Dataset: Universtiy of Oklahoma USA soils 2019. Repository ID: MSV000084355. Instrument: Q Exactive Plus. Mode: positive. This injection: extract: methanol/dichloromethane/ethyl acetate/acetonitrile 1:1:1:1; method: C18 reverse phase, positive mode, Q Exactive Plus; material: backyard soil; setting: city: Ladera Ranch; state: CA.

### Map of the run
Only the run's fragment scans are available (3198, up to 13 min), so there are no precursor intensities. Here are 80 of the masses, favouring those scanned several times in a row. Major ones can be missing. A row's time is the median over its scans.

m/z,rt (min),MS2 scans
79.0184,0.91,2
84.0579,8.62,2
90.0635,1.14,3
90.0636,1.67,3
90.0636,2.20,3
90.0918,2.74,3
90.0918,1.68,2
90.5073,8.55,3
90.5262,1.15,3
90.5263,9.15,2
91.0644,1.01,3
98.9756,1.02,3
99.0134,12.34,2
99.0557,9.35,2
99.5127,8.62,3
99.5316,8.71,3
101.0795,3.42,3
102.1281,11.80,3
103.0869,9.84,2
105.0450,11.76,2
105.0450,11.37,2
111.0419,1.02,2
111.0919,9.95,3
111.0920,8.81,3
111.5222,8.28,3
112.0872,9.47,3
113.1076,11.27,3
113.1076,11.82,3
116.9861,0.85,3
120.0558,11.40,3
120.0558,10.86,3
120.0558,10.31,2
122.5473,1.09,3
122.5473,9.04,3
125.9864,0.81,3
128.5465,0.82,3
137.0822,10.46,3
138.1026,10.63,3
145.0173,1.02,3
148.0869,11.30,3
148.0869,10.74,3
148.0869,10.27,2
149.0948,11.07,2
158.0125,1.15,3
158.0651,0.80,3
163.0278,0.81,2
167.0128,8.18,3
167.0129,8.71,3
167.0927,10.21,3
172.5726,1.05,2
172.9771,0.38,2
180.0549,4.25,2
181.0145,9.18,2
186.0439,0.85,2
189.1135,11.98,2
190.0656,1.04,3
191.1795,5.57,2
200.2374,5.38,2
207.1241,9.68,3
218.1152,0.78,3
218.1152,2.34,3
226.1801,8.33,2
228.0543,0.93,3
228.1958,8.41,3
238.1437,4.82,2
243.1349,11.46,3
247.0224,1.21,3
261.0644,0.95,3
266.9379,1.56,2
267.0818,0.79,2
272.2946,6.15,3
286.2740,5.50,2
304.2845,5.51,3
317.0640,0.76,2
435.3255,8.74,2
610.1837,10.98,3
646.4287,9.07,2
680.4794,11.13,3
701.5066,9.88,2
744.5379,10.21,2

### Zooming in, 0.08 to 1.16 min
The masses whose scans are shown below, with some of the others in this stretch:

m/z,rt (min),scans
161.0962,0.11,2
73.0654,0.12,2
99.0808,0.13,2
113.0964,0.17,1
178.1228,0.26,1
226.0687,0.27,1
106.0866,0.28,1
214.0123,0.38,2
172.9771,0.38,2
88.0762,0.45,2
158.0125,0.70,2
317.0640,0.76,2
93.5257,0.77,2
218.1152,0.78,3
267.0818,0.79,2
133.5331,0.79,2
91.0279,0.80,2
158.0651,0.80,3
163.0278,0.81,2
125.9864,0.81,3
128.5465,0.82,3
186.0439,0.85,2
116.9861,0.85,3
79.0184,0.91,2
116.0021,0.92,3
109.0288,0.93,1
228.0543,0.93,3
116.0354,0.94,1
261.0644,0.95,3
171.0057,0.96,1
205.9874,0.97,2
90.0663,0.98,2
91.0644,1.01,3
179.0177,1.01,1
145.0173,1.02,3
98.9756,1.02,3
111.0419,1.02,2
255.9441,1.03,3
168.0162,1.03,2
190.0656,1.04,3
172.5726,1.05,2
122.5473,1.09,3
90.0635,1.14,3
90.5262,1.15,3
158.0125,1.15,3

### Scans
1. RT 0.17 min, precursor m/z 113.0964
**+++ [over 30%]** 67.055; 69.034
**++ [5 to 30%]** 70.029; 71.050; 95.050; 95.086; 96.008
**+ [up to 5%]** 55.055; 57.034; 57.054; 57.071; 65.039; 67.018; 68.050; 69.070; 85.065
C7H13O+; most likely C7H12O as [M+H]+. No structure assigned.
Possible structures for C7H12O [M+H]+ (probability): 4-Heptenal, CCC=CCCC=O, p=0.26; 1,6-Heptadien-4-ol, C=CCC(O)CC=C, p=0.04; not listed, p=0.70
Peak formulas, by exact mass: 95.086 C7H11+ (loss of H2O); 71.050 C4H7O+ (loss of C3H6); 69.034 C4H5O+ (loss of C3H8); 67.055 C5H7+ (loss of C2H6O)

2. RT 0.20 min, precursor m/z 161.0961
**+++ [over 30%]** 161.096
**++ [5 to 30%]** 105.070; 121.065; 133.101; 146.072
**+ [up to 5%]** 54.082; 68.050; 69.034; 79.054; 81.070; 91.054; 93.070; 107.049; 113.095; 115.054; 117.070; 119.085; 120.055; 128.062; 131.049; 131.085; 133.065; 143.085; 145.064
Composition C11H13O+; not identified further.
Peak formulas, by exact mass: 161.096 precursor; 146.072 C10H10O+•; 143.085 C11H11+ (loss of H2O); 133.101 C10H13+ (loss of CO); 133.065 C9H9O+ (loss of C2H4); 121.065 C8H9O+ (loss of C3H4); 119.085 C9H11+ (loss of C2H2O); 105.070 C8H9+ (loss of C3H4O); 91.054 C7H7+ (loss of C4H6O); 79.054 C6H7+ (loss of C5H6O); 69.034 C4H5O+ (loss of C7H8)

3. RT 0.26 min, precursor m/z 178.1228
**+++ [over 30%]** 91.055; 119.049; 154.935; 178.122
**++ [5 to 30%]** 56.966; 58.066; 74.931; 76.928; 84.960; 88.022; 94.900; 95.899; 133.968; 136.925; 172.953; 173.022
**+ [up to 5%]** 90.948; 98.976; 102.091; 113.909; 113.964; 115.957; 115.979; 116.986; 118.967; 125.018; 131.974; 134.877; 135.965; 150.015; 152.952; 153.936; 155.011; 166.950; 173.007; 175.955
C11H16NO+; most likely C11H15NO as [M+H]+. No structure assigned.
Peak formulas, by exact mass: 178.122 precursor; 119.049 C8H7O+ (loss of C3H9N); 91.055 C7H7+ (loss of C4H9NO); 58.066 C3H8N+ (loss of C8H8O)

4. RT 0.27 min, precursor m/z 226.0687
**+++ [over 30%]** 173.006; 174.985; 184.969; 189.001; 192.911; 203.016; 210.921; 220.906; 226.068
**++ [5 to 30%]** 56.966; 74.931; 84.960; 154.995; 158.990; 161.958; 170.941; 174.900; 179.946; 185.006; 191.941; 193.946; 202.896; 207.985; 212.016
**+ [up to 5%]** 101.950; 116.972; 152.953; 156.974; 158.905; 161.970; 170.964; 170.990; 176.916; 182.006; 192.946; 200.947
Composition C8H13NNaO5+; not identified further. Another ion of the same compound would help confirm this. Some main peaks are unassigned, so the spectrum may be mixed.

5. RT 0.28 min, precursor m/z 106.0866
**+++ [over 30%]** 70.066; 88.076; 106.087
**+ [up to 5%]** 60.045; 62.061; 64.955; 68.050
[M+H]+ of C4H11NO2: Diethanolamine, OCCNCCO. Likely class: Organonitrogen compounds.
Possible structures for C4H11NO2 [M+H]+ (probability): Diethanolamine, OCCNCCO, p=0.92; not listed, p=0.08
Peak formulas, by exact mass: 106.087 precursor; 88.076 C4H10NO+ (loss of H2O); 70.066 C4H8N+ (loss of 2 H2O)

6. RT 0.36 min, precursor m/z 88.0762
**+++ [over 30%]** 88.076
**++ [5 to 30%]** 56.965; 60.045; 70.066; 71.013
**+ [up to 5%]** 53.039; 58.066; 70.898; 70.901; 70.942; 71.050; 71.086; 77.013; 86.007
C4H10NO+; most likely C4H9NO as [M+H]+. No structure assigned.
Possible structures for C4H9NO [M+H]+ (probability): N-ethylacetamide, CCNC(C)=O, p=0.43; 3-methylazetidin-2-ol, CC1CNC1O, p=0.06; 1-methylazetidin-2-ol, CN1CCC1O, p=0.06; 2-methylazetidin-2-ol, CC1(O)CCN1, p=0.04; not listed, p=0.41
Peak formulas, by exact mass: 88.076 precursor; 71.050 C4H7O+ (loss of NH3); 70.066 C4H8N+ (loss of H2O); 60.045 C2H6NO+ (loss of C2H4); 58.066 C3H8N+ (loss of CH2O)

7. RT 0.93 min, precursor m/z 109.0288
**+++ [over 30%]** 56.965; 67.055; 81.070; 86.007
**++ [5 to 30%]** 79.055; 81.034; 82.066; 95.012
Tentative composition C6H5O2+. This spectrum alone may not be enough to confirm it. Some main peaks are unassigned, so the spectrum may be mixed.

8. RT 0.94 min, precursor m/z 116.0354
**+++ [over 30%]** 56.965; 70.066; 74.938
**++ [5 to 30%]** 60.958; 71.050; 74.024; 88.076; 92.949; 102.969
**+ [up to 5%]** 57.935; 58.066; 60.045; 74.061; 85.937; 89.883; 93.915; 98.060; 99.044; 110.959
Losses from the precursor: C2H2O to 74.024. Small ions: 74.024 C2H4NO2+. No confident formula. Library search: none.

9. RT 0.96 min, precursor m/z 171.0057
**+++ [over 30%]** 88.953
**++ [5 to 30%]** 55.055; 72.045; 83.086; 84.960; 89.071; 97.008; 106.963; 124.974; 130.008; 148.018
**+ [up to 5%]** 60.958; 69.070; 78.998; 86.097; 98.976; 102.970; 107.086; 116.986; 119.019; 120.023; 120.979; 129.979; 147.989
No confident formula. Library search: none.

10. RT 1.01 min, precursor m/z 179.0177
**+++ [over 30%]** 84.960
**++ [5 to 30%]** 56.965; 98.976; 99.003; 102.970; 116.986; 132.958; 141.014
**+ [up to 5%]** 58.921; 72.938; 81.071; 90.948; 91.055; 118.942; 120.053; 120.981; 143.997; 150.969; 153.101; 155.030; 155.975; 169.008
Likely inorganic or metal-containing ion.

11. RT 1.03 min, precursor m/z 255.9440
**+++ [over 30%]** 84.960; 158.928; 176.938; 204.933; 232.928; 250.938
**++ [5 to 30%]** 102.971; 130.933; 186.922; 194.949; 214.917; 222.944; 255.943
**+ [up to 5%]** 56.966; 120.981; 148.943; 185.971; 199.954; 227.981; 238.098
Likely inorganic or metal-containing ion.

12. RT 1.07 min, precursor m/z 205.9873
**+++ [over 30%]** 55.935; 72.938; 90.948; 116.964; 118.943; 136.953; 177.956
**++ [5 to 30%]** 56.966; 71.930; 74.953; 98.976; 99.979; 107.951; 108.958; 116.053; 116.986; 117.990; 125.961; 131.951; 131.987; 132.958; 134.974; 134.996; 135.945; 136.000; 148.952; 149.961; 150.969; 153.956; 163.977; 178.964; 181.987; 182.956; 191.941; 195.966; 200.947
Likely inorganic or metal-containing ion.

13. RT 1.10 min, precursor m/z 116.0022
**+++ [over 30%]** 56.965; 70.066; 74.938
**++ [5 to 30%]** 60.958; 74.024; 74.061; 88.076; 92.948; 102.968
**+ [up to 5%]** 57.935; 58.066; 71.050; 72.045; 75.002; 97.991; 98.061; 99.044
No confident formula. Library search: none.

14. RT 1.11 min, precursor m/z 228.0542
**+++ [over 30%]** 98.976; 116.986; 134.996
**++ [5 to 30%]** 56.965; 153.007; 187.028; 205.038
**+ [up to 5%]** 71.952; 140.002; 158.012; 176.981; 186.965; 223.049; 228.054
Probably not a sample metabolite as such: calcium adduct ion, CaC8H14NO4+.

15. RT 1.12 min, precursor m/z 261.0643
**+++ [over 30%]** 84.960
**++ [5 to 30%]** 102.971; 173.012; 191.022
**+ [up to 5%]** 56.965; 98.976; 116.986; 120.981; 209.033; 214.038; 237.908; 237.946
Probably not a sample metabolite as such: calcium adduct ion, CaC9H17O6+.

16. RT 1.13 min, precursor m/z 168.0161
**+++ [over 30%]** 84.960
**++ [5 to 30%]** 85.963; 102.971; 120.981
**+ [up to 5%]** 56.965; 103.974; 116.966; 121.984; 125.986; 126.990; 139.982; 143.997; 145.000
Likely inorganic or metal-containing ion.

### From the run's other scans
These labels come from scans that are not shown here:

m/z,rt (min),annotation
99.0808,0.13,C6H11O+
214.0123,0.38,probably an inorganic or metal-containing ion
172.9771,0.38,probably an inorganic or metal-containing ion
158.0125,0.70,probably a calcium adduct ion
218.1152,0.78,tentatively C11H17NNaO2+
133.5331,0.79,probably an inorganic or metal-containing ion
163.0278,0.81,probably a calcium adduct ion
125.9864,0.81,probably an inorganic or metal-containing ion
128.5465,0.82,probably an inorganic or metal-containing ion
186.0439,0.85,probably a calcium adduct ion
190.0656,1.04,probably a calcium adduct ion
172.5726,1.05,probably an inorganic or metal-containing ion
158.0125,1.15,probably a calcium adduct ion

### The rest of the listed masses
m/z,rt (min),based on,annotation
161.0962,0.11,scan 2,C11H13O+
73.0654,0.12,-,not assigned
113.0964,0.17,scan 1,probably C7H12O [M+H]+
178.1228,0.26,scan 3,probably C11H15NO [M+H]+
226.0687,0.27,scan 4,probably C8H13NNaO5+ (the spectrum may be mixed)
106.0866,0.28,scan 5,"Diethanolamine, C4H11NO2 [M+H]+, usually a lab contaminant"
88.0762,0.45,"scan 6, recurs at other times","probably C4H9NO [M+H]+ (perhaps background, or a peak's tail)"
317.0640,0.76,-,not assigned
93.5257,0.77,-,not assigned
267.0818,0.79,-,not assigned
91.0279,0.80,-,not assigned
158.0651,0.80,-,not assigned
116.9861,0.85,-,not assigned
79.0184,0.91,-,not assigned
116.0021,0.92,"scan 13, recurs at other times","not assigned (perhaps background, or a peak's tail)"
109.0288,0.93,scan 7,tentatively C6H5O2+ (the spectrum may be mixed)
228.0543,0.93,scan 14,probably a calcium adduct ion
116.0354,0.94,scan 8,not assigned
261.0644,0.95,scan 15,probably a calcium adduct ion
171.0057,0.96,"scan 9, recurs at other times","not assigned (perhaps background, or a peak's tail)"
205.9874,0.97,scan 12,probably an inorganic or metal-containing ion
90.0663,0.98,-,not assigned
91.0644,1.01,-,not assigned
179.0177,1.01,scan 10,probably an inorganic or metal-containing ion
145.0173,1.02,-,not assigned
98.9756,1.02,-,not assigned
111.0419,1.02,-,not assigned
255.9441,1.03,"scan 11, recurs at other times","probably an inorganic or metal-containing ion (perhaps background, or a peak's tail)"
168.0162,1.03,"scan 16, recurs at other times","probably an inorganic or metal-containing ion (perhaps background, or a peak's tail)"
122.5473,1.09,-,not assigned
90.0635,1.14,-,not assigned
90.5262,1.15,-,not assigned